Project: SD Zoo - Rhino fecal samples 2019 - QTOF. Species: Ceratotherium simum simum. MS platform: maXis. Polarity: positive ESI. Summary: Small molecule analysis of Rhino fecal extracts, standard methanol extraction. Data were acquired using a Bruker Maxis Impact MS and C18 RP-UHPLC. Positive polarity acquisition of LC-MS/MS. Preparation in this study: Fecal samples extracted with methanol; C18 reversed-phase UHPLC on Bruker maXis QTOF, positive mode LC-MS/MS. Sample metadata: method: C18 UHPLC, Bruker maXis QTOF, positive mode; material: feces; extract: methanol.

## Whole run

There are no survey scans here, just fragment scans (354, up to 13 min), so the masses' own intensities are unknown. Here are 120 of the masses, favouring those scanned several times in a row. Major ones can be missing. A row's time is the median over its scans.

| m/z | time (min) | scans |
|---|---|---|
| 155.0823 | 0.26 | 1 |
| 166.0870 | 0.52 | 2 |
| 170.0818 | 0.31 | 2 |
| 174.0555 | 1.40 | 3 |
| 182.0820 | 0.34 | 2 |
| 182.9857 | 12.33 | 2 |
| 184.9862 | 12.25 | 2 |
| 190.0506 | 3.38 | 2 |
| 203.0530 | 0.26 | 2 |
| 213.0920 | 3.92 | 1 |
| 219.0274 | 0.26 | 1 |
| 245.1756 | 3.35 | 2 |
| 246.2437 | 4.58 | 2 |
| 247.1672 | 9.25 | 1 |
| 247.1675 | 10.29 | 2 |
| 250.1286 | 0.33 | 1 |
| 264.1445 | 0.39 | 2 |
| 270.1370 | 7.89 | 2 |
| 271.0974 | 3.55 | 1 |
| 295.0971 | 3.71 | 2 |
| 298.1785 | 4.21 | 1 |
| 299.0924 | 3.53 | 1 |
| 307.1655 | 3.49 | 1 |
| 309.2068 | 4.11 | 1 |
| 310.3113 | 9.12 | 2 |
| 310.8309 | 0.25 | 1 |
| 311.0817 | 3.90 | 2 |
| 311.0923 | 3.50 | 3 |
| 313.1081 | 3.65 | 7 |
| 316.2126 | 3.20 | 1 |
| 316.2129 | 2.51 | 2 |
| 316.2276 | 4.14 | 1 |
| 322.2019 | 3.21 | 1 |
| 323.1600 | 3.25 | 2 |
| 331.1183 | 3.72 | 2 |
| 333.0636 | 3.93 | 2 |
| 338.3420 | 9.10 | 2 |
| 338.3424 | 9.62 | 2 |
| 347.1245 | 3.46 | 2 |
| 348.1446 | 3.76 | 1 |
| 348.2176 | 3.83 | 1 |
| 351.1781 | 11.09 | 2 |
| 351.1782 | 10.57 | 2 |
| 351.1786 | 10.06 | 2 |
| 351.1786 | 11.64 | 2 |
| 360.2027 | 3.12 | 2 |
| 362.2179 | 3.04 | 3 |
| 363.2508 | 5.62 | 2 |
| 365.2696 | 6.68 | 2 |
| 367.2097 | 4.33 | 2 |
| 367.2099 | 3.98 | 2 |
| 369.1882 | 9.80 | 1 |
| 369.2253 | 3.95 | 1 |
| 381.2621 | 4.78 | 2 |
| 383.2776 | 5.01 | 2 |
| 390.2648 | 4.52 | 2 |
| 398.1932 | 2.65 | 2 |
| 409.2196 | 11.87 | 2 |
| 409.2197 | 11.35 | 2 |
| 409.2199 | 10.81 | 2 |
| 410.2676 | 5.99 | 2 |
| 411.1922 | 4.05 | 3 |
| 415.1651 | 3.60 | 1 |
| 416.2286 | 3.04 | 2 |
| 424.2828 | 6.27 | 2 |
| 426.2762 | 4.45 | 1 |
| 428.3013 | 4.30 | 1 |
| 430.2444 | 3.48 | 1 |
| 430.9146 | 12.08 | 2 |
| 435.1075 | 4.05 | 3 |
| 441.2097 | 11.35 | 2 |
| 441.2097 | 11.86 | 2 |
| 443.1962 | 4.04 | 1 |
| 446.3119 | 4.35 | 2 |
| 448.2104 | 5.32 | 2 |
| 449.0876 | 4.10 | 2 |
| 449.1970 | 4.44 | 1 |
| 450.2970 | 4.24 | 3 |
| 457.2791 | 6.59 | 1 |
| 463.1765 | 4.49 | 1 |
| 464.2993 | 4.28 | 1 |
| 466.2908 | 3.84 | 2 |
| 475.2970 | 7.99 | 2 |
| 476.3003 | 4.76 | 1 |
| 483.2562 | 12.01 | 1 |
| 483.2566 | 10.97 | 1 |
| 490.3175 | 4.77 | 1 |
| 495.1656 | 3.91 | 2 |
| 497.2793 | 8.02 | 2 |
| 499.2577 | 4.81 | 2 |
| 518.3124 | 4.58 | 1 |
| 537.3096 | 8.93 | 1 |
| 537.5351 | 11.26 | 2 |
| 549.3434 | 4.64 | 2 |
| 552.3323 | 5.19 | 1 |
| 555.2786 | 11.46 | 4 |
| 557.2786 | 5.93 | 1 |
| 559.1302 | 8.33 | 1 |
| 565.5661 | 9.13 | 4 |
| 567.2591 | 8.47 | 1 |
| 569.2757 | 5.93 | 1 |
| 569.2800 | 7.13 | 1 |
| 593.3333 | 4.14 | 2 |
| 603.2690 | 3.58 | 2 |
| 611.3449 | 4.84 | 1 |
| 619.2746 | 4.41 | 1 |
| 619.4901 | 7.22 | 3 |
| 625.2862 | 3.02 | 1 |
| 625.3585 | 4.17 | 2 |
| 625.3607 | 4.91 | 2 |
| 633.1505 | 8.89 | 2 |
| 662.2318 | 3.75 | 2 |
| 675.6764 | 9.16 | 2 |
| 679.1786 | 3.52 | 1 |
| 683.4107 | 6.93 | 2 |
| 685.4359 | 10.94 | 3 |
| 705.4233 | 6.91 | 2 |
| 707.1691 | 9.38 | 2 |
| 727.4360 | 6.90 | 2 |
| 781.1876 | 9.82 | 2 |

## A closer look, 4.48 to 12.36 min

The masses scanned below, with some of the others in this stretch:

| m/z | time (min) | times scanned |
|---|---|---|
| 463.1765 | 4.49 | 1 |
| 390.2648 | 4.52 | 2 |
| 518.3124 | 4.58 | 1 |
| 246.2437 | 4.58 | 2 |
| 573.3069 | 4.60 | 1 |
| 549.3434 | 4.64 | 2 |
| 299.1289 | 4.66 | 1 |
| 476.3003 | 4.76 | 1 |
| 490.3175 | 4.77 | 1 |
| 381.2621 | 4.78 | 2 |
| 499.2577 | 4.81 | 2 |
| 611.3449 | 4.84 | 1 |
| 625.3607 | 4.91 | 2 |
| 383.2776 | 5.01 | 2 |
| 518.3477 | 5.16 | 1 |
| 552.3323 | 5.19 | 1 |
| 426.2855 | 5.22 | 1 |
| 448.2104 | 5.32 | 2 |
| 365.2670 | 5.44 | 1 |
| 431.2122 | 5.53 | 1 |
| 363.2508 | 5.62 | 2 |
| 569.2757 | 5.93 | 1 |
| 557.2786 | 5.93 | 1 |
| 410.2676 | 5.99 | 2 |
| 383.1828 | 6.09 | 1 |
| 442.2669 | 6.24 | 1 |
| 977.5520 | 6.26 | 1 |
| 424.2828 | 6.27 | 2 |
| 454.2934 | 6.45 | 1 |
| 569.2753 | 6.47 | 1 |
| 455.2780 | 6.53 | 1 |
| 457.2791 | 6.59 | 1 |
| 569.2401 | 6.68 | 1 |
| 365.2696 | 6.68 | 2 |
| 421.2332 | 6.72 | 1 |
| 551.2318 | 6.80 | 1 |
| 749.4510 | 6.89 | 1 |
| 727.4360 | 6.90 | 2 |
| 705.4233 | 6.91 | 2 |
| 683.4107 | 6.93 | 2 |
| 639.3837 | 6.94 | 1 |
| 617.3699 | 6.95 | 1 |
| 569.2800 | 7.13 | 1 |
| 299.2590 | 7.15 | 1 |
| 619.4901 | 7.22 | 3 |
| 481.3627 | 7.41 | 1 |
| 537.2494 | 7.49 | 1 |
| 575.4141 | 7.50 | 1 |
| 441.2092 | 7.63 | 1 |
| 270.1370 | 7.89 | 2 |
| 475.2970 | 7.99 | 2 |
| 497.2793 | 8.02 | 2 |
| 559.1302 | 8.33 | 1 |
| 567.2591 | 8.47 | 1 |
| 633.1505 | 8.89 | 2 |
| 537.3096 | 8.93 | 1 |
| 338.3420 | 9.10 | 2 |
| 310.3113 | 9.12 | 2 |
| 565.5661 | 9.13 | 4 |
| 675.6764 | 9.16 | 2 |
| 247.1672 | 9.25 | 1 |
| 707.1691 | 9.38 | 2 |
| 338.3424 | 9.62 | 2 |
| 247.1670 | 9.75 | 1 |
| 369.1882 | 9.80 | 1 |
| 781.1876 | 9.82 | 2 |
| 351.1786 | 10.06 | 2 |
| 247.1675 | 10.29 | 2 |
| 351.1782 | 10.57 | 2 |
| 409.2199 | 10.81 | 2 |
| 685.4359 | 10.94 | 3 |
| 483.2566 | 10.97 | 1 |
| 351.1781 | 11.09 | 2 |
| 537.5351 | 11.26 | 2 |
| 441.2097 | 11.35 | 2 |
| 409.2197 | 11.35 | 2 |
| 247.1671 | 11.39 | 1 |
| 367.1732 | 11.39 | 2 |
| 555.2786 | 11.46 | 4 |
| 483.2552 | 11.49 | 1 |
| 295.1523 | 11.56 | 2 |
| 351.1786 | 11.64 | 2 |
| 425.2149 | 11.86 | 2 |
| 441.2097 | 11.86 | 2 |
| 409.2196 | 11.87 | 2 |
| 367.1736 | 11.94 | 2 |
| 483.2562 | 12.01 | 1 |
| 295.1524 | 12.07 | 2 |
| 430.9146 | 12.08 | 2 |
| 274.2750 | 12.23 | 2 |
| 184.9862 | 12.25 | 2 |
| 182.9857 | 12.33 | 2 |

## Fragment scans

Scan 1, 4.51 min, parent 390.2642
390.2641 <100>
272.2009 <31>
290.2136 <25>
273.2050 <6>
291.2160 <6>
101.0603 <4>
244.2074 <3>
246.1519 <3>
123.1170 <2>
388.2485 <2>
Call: C23H36NO4+; most likely C23H35NO4 as [M+H]+. No structure assigned. Estimated probability 0.78.
Peak assignments: m/z 101.0603 C5H9O2+; m/z 123.1170 C9H15+; m/z 244.2074 C17H26N+ loss of C6H10O4; m/z 246.1519 C15H20NO2+ loss of C8H16O2; m/z 272.2009 C18H26NO+ loss of C5H10O3; m/z 290.2136 C18H28NO2+ loss of C5H8O2; m/z 390.2641 C23H36NO4+ precursor

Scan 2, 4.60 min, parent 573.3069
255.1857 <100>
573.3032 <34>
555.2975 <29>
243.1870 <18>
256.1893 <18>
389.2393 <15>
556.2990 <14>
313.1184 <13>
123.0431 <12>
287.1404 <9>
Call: Precursor loses H2O to 555.2975. Candidate ion formulas, none certain: C27H45N2O11+ 0.09.

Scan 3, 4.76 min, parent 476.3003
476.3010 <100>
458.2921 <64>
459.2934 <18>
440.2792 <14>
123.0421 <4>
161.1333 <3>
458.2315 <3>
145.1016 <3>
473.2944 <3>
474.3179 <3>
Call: C27H42NO6+; most likely C27H41NO6 as [M+H]+. No structure assigned. Estimated probability 0.87.
Peak assignments: m/z 145.1016 C11H13+; m/z 161.1333 C12H17+; m/z 440.2792 C27H38NO4+ loss of 2 H2O; m/z 458.2921 C27H40NO5+ loss of H2O; m/z 476.3010 C27H42NO6+ precursor

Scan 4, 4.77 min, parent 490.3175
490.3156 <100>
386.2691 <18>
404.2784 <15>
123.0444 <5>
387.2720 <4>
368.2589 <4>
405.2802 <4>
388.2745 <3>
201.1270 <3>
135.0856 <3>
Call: Best ion formula, uncertain: C28H44NO6+. A better scan would help confirm this. Estimated probability 0.71.
Peak assignments: m/z 123.0444 C7H7O2+; m/z 201.1270 C14H17O+; m/z 368.2589 C24H34NO2+ loss of C4H10O4; m/z 386.2691 C24H36NO3+ loss of C4H8O3; m/z 404.2784 C24H38NO4+ loss of C4H6O2; m/z 490.3156 C28H44NO6+ precursor

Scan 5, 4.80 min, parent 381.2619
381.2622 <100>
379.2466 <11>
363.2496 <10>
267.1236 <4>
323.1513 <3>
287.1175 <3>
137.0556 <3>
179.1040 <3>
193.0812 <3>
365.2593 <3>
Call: Best ion formula, uncertain: C20H38NaO5+. A better scan would help confirm this.

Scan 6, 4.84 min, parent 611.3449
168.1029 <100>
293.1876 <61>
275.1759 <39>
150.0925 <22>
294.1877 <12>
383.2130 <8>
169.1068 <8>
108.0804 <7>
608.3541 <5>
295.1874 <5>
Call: C33H47N4O7+; most likely C33H46N4O7 as [M+H]+. No structure assigned. Estimated probability 0.81. Class: Tetrapyrroles and derivatives.
Peak assignments: m/z 108.0804 C7H10N+; m/z 150.0925 C9H12NO+; m/z 168.1029 C9H14NO2+; m/z 293.1876 C16H25N2O3+; m/z 294.1877 C20H24NO+; m/z 295.1874 C12H27N2O6+

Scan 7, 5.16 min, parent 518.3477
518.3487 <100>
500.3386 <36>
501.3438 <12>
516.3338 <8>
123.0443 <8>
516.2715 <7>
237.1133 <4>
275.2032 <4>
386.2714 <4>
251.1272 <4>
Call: Best ion formula, uncertain: C30H48NO6+. A better scan would help confirm this. Estimated probability 0.83.
Peak assignments: m/z 123.0443 C7H7O2+; m/z 237.1133 C13H17O4+; m/z 251.1272 C14H19O4+; m/z 275.2032 C18H27O2+; m/z 386.2714 C24H36NO3+ loss of C6H12O3; m/z 500.3386 C30H46NO5+ loss of H2O; m/z 518.3487 C30H48NO6+ precursor

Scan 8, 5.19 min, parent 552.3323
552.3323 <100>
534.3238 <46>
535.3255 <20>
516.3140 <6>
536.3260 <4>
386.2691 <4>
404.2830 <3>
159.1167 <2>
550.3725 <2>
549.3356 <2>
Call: Best ion formula, uncertain: C33H46NO6+. Estimated probability 0.82.
Peak assignments: m/z 159.1167 C12H15+; m/z 386.2691 C24H36NO3+ loss of C9H10O3; m/z 404.2830 C24H38NO4+ loss of C9H8O2; m/z 516.3140 C33H42NO4+ loss of 2 H2O; m/z 534.3238 C33H44NO5+ loss of H2O; m/z 552.3323 C33H46NO6+ precursor

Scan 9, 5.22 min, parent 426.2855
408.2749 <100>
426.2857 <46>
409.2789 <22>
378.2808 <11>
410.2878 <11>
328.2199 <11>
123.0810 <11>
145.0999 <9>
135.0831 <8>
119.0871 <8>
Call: Tentatively Prostaglandin E2 serinol amide, CCCCCC(O)C=CC1C(O)CC(=O)C1CC=CCCCC(=O)NC(CO)CO (C23H39NO6, [M+H]+). Estimated probability 0.68.
Chance of each structure for C23H39NO6 [M+H]+: Prostaglandin E2 serinol amide, CCCCCC(O)C=CC1C(O)CC(=O)C1CC=CCCCC(=O)NC(CO)CO (0.68); other (0.32)
Peak assignments: m/z 119.0871 C9H11+; m/z 123.0810 C8H11O+; m/z 135.0831 C9H11O+; m/z 408.2749 C23H38NO5+ loss of H2O; m/z 426.2857 C23H40NO6+ precursor

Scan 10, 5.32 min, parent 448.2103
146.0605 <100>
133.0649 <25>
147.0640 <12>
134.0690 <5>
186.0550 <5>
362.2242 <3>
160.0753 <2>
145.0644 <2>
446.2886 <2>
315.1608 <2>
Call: Best ion formula, uncertain: C27H30NO5+. A better scan would help confirm this. Estimated probability 0.72.
Peak assignments: m/z 133.0649 C9H9O+; m/z 146.0605 C9H8NO+; m/z 186.0550 C11H8NO2+

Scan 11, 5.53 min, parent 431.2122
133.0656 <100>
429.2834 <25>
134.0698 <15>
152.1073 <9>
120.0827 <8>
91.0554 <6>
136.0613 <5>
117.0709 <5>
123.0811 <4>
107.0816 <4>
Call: Best ion formula, uncertain: C24H31O7+. A better scan would help confirm this. Estimated probability 0.80.
Peak assignments: m/z 91.0554 C7H7+; m/z 117.0709 C9H9+; m/z 123.0811 C8H11O+; m/z 133.0656 C9H9O+

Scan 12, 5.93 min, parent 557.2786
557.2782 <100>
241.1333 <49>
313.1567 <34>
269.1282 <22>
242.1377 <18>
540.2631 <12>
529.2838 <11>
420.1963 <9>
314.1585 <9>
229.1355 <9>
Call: C32H37N4O5+; most likely C32H36N4O5 as [M+H]+. No structure assigned. A better scan would help confirm this. Estimated probability 0.73.
Peak assignments: m/z 229.1355 C14H17N2O+; m/z 313.1567 C18H21N2O3+; m/z 529.2838 C31H37N4O4+ loss of CO; m/z 557.2782 C32H37N4O5+ precursor

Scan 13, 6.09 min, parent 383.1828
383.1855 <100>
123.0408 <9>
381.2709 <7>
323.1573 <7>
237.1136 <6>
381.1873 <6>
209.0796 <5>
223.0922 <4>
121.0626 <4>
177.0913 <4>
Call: Best ion formula, uncertain: C21H28NaO5+. Estimated probability 0.76.
Chance of each structure for C21H28O5 [M+Na]+: prednisolone, CC12C=CC(=O)C=C1CCC1C2C(O)CC2(C)C1CCC2(O)C(=O)CO (0.13); Cortisone, CC12CCC(=O)C=C1CCC1C2C(=O)CC2(C)C1CCC2(O)C(=O)CO (0.03); CC12CCC(=O)C=C1C=CC1C2C(O)CC2(C)C1CCC2(O)C(=O)CO (0.03); other (0.81)
Peak assignments: m/z 121.0626 C6H10NaO+; m/z 123.0408 C5H8NaO2+; m/z 209.0796 C9H14NaO4+ loss of C12H14O; m/z 383.1855 C21H28NaO5+ precursor

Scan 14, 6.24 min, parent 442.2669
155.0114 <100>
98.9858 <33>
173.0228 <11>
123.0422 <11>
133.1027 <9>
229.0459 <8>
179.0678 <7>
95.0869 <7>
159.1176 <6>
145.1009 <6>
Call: Best ion formula, uncertain: C20H42O8P+. The selected precursor is its M+1 isotope peak. Estimated probability 0.60.

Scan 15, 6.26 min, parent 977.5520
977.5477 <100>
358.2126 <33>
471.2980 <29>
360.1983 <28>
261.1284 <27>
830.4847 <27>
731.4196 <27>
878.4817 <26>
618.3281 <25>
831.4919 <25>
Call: Tentatively Cyclolinopeptide E, CCC(C)C1NC(=O)C(Cc2ccccc2)NC(=O)C(C(C)CC)NC(=O)C2CCCN2C(=O)C(Cc2ccccc2)NC(=O)C(C(C)C)NC(=O)C(C(C)CC)NC(=O)C(CC[S+](C)[O-])NC1=O or a related isomer (C51H76N8O9S, [M+H]+). Estimated probability 0.52. Class: Carboxylic acids and derivatives.

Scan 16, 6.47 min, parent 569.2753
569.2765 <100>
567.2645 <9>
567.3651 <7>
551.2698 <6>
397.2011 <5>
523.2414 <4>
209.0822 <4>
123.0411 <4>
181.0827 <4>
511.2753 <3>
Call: Best ion formula, uncertain: C33H37N4O5+. A better scan would help confirm this. Estimated probability 0.75.
Peak assignments: m/z 123.0411 C2H7N2O4+; m/z 181.0827 C5H13N2O5+; m/z 511.2753 C31H35N4O3+ loss of C2H2O2; m/z 523.2414 C31H31N4O4+ loss of C2H6O; m/z 551.2698 C33H35N4O4+ loss of H2O; m/z 569.2765 C33H37N4O5+ precursor

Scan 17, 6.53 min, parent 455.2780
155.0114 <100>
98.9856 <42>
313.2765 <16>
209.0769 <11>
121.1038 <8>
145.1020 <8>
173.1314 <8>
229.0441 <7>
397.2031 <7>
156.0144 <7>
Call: Best ion formula, uncertain: C21H44O8P+. Estimated probability 0.73. Class: Glycerophospholipids. A better scan would help confirm this.
Peak assignments: m/z 98.9856 H4O4P+; m/z 121.1038 C9H13+; m/z 145.1020 C11H13+; m/z 155.0114 C3H8O5P+; m/z 313.2765 C19H37O3+ loss of C2H7O5P; m/z 397.2031 C17H34O8P+ loss of C4H10

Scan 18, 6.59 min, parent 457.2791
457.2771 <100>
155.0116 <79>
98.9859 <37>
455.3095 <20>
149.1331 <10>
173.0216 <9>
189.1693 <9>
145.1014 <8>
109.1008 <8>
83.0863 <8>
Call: Tentatively Bis[2-(2-butoxyethoxy)ethyl] hexandioate, CCCCOCCOCCOC(=O)CCCCC(=O)OCCOCCOCCCC (C22H42O8, [M+Na]+). This ion alone may not settle the call. Estimated probability 0.53.
Peak assignments: m/z 83.0863 C6H11+; m/z 149.1331 C11H17+; m/z 457.2771 C22H42NaO8+ precursor

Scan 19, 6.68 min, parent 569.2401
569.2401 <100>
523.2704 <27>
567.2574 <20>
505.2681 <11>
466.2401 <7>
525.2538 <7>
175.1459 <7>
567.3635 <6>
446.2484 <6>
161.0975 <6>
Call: Precursor loses CO2 to 525.2538.

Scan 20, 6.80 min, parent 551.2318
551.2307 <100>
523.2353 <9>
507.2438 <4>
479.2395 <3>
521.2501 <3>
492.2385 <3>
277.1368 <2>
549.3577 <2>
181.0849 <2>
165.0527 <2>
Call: Precursor loses CO to 523.2353, CO2 to 507.2438.

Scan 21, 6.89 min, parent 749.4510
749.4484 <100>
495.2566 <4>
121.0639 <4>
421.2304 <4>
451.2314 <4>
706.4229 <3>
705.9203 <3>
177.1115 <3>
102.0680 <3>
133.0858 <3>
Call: Best ion formula, uncertain: C34H69O17+. A better scan would help confirm this.

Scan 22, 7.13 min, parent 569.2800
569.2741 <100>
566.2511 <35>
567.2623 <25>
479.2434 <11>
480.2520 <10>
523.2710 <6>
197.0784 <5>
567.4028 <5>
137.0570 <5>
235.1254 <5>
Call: Best ion formula, uncertain: C33H37N4O5+. A better scan would help confirm this.

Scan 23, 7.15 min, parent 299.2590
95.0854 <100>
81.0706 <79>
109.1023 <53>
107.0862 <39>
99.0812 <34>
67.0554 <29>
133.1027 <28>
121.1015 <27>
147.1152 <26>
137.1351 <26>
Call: Tentatively 10-Oxooctadecanoic acid, CCCCCCCCC(=O)CCCCCCCCC(=O)O (C18H34O3, [M+H]+). Estimated probability 0.61. Class: Fatty Acyls.
Chance of each structure for C18H34O3 [M+H]+: 10-Oxooctadecanoic acid, CCCCCCCCC(=O)CCCCCCCCC(=O)O (0.61); other (0.39)
Peak assignments: m/z 67.0554 C5H7+; m/z 81.0706 C6H9+; m/z 95.0854 C7H11+; m/z 99.0812 C6H11O+; m/z 107.0862 C8H11+; m/z 109.1023 C8H13+ loss of C10H22O3; m/z 121.1015 C9H13+; m/z 133.1027 C10H13+; m/z 137.1351 C10H17+ loss of C8H18O3

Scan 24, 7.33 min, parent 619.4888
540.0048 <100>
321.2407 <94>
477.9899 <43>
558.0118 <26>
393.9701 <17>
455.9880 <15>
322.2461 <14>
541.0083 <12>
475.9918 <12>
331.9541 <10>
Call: Elutes with scan 23, and the two masses fit one molecule, C18H34O3, as [M+H]+ there and [2M+Na]+ here. That would make the ion C36H68NaO6+.

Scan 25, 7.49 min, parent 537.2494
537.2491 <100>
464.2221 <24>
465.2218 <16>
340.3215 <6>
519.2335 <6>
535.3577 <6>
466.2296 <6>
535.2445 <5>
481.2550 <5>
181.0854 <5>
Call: C32H33N4O4+; most likely C32H32N4O4 as [M+H]+. No structure assigned. A better scan would help confirm this. Estimated probability 0.75.
Chance of each structure for C32H32N4O4 [M+H]+: C=Cc1c(C)c2cc3nc(cc4[nH]c(cc5nc(cc1[nH]2)C(C)=C5CC)c(C)c4C(=O)O)C(CCC(=O)O)=C3C (0.08); CCC1=C(C)C2=CC3=NC(=CC4=NC(=CC5=NC(=CC1=N2)C(C)=C5)C(C)=C4CCC(=O)O)C(CCC(=O)O)=C3C (0.04); other (0.88)
Peak assignments: m/z 464.2221 C31H30NO3+ loss of CH3N3O; m/z 465.2218 C30H29N2O3+ loss of C2H4N2O; m/z 481.2550 C31H33N2O3+ loss of CN2O

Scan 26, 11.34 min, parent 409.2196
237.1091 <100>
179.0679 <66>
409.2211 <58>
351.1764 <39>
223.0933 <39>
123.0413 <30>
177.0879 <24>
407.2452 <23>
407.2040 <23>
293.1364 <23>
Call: Best ion formula, uncertain: C23H29N4O3+. A better scan would help confirm this.

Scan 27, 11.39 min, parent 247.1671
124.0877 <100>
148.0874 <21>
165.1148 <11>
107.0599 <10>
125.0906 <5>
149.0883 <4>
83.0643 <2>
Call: Best ion formula, uncertain: C12H19N6+. Estimated probability 0.74.
Peak assignments: m/z 107.0599 C6H7N2+ loss of C6H12N4; m/z 124.0877 C6H10N3+ loss of C6H9N3; m/z 148.0874 C8H10N3+ loss of C4H9N3; m/z 165.1148 C8H13N4+ loss of C4H6N2

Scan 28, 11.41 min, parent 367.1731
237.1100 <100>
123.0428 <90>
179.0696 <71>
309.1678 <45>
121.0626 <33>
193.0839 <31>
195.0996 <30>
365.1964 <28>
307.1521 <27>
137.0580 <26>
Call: Best ion formula, uncertain: C19H23N6S+. A better scan would help confirm this. Much of the strong signal is not assigned to this ion.

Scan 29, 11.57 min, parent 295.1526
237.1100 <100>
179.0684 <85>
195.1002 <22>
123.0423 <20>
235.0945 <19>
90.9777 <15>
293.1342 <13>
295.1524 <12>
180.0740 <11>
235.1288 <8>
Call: Best ion formula, uncertain: C14H24NaO5+. Estimated probability 0.80.
Chance of each structure for C14H24O5 [M+Na]+: 1,2-bis[(4S)-2,2-dimethyl-1,3-dioxolan-4-yl]but-3-en-2-ol, C=CC(O)(CC1COC(C)(C)O1)C1COC(C)(C)O1 (0.16); other (0.84)
Peak assignments: m/z 90.9777 C3NaO2+; m/z 123.0423 C5H8NaO2+ loss of C9H16O3; m/z 179.0684 C8H12NaO3+ loss of C6H12O2; m/z 195.1002 C9H16NaO3+ loss of C5H8O2; m/z 235.0945 C11H16NaO4+ loss of C3H8O; m/z 237.1100 C11H18NaO4+ loss of C3H6O; m/z 295.1524 C14H24NaO5+ precursor

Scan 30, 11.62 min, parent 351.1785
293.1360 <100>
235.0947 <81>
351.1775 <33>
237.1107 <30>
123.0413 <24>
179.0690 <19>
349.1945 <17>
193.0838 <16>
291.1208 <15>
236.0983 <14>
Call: C17H28NaO6+; most likely C17H28O6 as [M+Na]+. No structure assigned. Estimated probability 0.83.
Peak assignments: m/z 123.0413 C5H8NaO2+; m/z 179.0690 C8H12NaO3+ loss of C9H16O3; m/z 193.0838 C9H14NaO3+ loss of C8H14O3; m/z 235.0947 C11H16NaO4+ loss of C6H12O2; m/z 237.1107 C11H18NaO4+ loss of C6H10O2; m/z 291.1208 C14H20NaO5+ loss of C3H8O; m/z 293.1360 C14H22NaO5+ loss of C3H6O; m/z 351.1775 C17H28NaO6+ precursor

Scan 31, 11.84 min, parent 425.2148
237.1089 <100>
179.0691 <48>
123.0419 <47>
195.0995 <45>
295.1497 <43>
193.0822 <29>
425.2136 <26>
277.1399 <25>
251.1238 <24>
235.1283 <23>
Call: C20H34NaO8+; most likely C20H34O8 as [M+Na]+. No structure assigned. Estimated probability 0.90.
Peak assignments: m/z 123.0419 C5H8NaO2+; m/z 179.0691 C8H12NaO3+; m/z 195.0995 C9H16NaO3+; m/z 237.1089 C11H18NaO4+ loss of C9H16O4; m/z 277.1399 C14H22NaO4+ loss of C6H12O4; m/z 425.2136 C20H34NaO8+ precursor

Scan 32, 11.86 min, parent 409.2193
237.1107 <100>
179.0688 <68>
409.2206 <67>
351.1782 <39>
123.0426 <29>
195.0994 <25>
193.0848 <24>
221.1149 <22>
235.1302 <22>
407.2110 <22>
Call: Best ion formula, uncertain: C20H34NaO7+. A better scan would help confirm this. Estimated probability 0.73.
Peak assignments: m/z 123.0426 C5H8NaO2+; m/z 179.0688 C8H12NaO3+; m/z 195.0994 C9H16NaO3+; m/z 221.1149 C11H18NaO3+ loss of C9H16O4; m/z 235.1302 C12H20NaO3+ loss of C8H14O4; m/z 237.1107 C11H18NaO4+ loss of C9H16O3; m/z 409.2206 C20H34NaO7+ precursor

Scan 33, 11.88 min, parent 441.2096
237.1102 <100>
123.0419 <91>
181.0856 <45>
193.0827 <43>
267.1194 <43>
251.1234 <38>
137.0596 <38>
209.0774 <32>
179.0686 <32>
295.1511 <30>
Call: C20H34NaO9+; most likely C20H34O9 as [M+Na]+. No structure assigned. A better scan would help confirm this. Estimated probability 0.81.
Peak assignments: m/z 123.0419 C5H8NaO2+; m/z 179.0686 C8H12NaO3+; m/z 193.0827 C9H14NaO3+; m/z 209.0774 C9H14NaO4+; m/z 237.1102 C11H18NaO4+; m/z 267.1194 C12H20NaO5+ loss of C8H14O4; m/z 295.1511 C14H24NaO5+ loss of C6H10O4

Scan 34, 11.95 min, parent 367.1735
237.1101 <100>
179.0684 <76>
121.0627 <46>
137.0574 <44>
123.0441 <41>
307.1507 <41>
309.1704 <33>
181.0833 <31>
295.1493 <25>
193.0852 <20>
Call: C17H28NaO7+; most likely C17H28O7 as [M+Na]+. No structure assigned. A better scan would help confirm this. Estimated probability 0.79.
Peak assignments: m/z 121.0627 C6H10NaO+; m/z 137.0574 C6H10NaO2+; m/z 179.0684 C8H12NaO3+ loss of C9H16O4; m/z 181.0833 C8H14NaO3+ loss of C9H14O4; m/z 237.1101 C11H18NaO4+ loss of C6H10O3; m/z 307.1507 C15H24NaO5+ loss of C2H4O2

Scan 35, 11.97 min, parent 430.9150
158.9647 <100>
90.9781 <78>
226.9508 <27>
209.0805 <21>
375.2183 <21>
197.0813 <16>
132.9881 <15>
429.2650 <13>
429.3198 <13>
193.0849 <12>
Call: Reads as salt cluster ion. A better scan would help confirm this. Estimated probability 0.81.

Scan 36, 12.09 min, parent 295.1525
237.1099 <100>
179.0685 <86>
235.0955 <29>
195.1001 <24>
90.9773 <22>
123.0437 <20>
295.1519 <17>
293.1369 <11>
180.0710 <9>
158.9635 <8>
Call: Best ion formula, uncertain: C14H24NaO5+. Estimated probability 0.80.
Chance of each structure for C14H24O5 [M+Na]+: 1,2-bis[(4S)-2,2-dimethyl-1,3-dioxolan-4-yl]but-3-en-2-ol, C=CC(O)(CC1COC(C)(C)O1)C1COC(C)(C)O1 (0.16); other (0.84)
Peak assignments: m/z 179.0685 C8H12NaO3+ loss of C6H12O2; m/z 195.1001 C9H16NaO3+ loss of C5H8O2; m/z 235.0955 C11H16NaO4+ loss of C3H8O; m/z 237.1099 C11H18NaO4+ loss of C3H6O; m/z 295.1519 C14H24NaO5+ precursor

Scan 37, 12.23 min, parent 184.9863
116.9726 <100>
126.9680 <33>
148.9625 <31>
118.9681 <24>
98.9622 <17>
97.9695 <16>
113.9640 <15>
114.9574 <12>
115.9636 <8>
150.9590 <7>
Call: Reads as inorganic or metal-containing ion. Estimated probability 0.80.

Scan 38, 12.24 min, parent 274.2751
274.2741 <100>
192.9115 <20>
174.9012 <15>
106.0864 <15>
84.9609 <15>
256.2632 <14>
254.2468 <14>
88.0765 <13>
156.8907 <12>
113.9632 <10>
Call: Best ion formula, uncertain: C16H36NO2+.

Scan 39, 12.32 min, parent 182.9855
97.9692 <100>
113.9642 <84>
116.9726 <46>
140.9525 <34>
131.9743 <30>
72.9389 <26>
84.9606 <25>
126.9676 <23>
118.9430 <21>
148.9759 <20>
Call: Reads as inorganic or metal-containing ion. Estimated probability 0.80.

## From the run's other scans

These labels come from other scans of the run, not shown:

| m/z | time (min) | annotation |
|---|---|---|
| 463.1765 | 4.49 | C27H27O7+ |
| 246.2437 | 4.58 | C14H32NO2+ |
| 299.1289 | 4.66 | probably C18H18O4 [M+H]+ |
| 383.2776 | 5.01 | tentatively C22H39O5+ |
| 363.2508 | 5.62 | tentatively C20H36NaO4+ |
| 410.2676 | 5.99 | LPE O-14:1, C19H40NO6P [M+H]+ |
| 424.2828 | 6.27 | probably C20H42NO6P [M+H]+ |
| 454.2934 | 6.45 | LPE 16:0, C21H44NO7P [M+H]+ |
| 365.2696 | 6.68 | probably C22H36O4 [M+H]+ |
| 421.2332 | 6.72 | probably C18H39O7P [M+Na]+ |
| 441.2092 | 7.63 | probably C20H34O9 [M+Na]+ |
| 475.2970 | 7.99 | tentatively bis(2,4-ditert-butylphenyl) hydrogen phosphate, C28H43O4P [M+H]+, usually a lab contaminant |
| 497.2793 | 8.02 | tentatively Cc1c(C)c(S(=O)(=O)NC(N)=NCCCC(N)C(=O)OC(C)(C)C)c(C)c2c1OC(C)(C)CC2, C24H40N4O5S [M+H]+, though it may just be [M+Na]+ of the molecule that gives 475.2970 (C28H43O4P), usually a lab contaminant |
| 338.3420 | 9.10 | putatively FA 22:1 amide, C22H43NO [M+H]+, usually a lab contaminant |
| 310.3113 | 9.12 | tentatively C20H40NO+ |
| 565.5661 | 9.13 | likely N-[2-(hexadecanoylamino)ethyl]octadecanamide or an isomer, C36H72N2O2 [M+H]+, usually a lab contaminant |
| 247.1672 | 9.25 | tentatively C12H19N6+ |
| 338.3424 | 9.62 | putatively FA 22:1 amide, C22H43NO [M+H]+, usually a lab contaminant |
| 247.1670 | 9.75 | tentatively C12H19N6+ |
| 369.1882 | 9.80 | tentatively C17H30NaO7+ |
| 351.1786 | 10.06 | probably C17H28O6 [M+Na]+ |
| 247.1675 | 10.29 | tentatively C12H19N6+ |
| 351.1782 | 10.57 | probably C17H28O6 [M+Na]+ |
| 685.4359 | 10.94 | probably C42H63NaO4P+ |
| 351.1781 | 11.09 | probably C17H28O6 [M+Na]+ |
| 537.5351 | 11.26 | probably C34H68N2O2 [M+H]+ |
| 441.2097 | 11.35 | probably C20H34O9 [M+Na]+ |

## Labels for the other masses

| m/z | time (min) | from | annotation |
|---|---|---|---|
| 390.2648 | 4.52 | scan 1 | probably C23H35NO4 [M+H]+ |
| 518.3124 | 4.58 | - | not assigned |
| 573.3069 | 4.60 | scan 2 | not assigned |
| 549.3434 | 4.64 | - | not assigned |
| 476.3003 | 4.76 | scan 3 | probably C27H41NO6 [M+H]+ |
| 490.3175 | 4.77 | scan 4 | tentatively C28H44NO6+ |
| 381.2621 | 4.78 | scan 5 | tentatively C20H38NaO5+ |
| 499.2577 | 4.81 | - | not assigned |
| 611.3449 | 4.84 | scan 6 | probably C33H46N4O7 [M+H]+ |
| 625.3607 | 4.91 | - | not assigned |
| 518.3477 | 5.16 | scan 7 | tentatively C30H48NO6+ |
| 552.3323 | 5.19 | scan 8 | tentatively C33H46NO6+ |
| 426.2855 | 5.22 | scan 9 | tentatively Prostaglandin E2 serinol amide, C23H39NO6 [M+H]+ |
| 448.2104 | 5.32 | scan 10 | tentatively C27H30NO5+ |
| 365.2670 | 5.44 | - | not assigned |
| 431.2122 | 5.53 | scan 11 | tentatively C24H31O7+ |
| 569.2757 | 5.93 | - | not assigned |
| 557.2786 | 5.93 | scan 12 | probably C32H36N4O5 [M+H]+ |
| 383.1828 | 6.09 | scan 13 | tentatively C21H28NaO5+ |
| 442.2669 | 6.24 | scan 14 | perhaps an isotope peak of C20H42O8P+ |
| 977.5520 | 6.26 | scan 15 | tentatively Cyclolinopeptide E or an isomer, C51H76N8O9S [M+H]+ |
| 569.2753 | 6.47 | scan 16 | tentatively C33H37N4O5+ |
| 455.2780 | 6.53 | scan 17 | tentatively C21H44O8P+ |
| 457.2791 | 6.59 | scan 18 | tentatively Bis[2-(2-butoxyethoxy)ethyl] hexandioate, C22H42O8 [M+Na]+, usually a lab contaminant |
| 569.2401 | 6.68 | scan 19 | not assigned |
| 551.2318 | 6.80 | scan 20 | not assigned |
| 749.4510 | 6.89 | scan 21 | tentatively C34H69O17+ |
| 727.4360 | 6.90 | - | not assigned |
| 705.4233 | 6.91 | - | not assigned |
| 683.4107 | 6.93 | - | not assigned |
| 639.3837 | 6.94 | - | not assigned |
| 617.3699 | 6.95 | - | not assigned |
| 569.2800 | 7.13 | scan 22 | tentatively C33H37N4O5+ |
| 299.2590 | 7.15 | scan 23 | tentatively 10-Oxooctadecanoic acid, C18H34O3 [M+H]+ |
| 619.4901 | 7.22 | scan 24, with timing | probably [2M+Na]+ of the molecule that gives 299.2590 (tentatively 10-Oxooctadecanoic acid) |
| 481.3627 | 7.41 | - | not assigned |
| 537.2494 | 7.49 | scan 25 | probably C32H32N4O4 [M+H]+ |
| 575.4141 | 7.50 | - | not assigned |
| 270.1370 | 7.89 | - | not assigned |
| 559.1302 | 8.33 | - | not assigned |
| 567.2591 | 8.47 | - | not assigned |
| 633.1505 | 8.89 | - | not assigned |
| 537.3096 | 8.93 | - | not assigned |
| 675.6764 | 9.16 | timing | probably [2M+H]+ of the molecule that gives 338.3420 (putatively FA 22:1 amide), usually a lab contaminant |
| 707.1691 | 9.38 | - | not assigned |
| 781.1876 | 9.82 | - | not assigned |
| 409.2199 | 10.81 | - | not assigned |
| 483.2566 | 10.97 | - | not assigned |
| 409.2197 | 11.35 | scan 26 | tentatively C23H29N4O3+ |
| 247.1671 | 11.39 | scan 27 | tentatively C12H19N6+ |
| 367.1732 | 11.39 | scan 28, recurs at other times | tentatively C19H23N6S+ (the spectrum may be mixed) (perhaps background, or a peak's tail) |
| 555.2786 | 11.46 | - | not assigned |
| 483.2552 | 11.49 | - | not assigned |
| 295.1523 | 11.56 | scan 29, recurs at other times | tentatively C14H24NaO5+ (perhaps background, or a peak's tail) |
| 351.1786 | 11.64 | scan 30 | probably C17H28O6 [M+Na]+ |
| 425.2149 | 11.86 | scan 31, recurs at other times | probably C20H34O8 [M+Na]+ (perhaps background, or a peak's tail) |
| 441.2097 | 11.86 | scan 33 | probably C20H34O9 [M+Na]+ |
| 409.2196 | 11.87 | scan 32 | tentatively C20H34NaO7+ |
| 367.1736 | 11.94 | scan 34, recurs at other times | probably C17H28O7 [M+Na]+ (perhaps background, or a peak's tail) |
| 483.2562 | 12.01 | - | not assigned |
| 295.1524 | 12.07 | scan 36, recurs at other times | tentatively C14H24NaO5+ (perhaps background, or a peak's tail) |
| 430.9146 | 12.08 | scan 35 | probably a salt cluster ion |
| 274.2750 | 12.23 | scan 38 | tentatively C16H36NO2+ |
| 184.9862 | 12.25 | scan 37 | probably an inorganic or metal-containing ion |
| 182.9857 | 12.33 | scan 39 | probably an inorganic or metal-containing ion |

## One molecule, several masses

- At 7.15 min, 2 masses probably come from one molecule, tentatively 10-Oxooctadecanoic acid (C18H34O3): 299.2590 [M+H]+ and 619.4901 [2M+Na]+.
- At 9.10 min, 2 masses probably come from one molecule, putatively FA 22:1 amide (C22H43NO), usually a lab contaminant: 338.3420 [M+H]+ and 675.6764 [2M+H]+.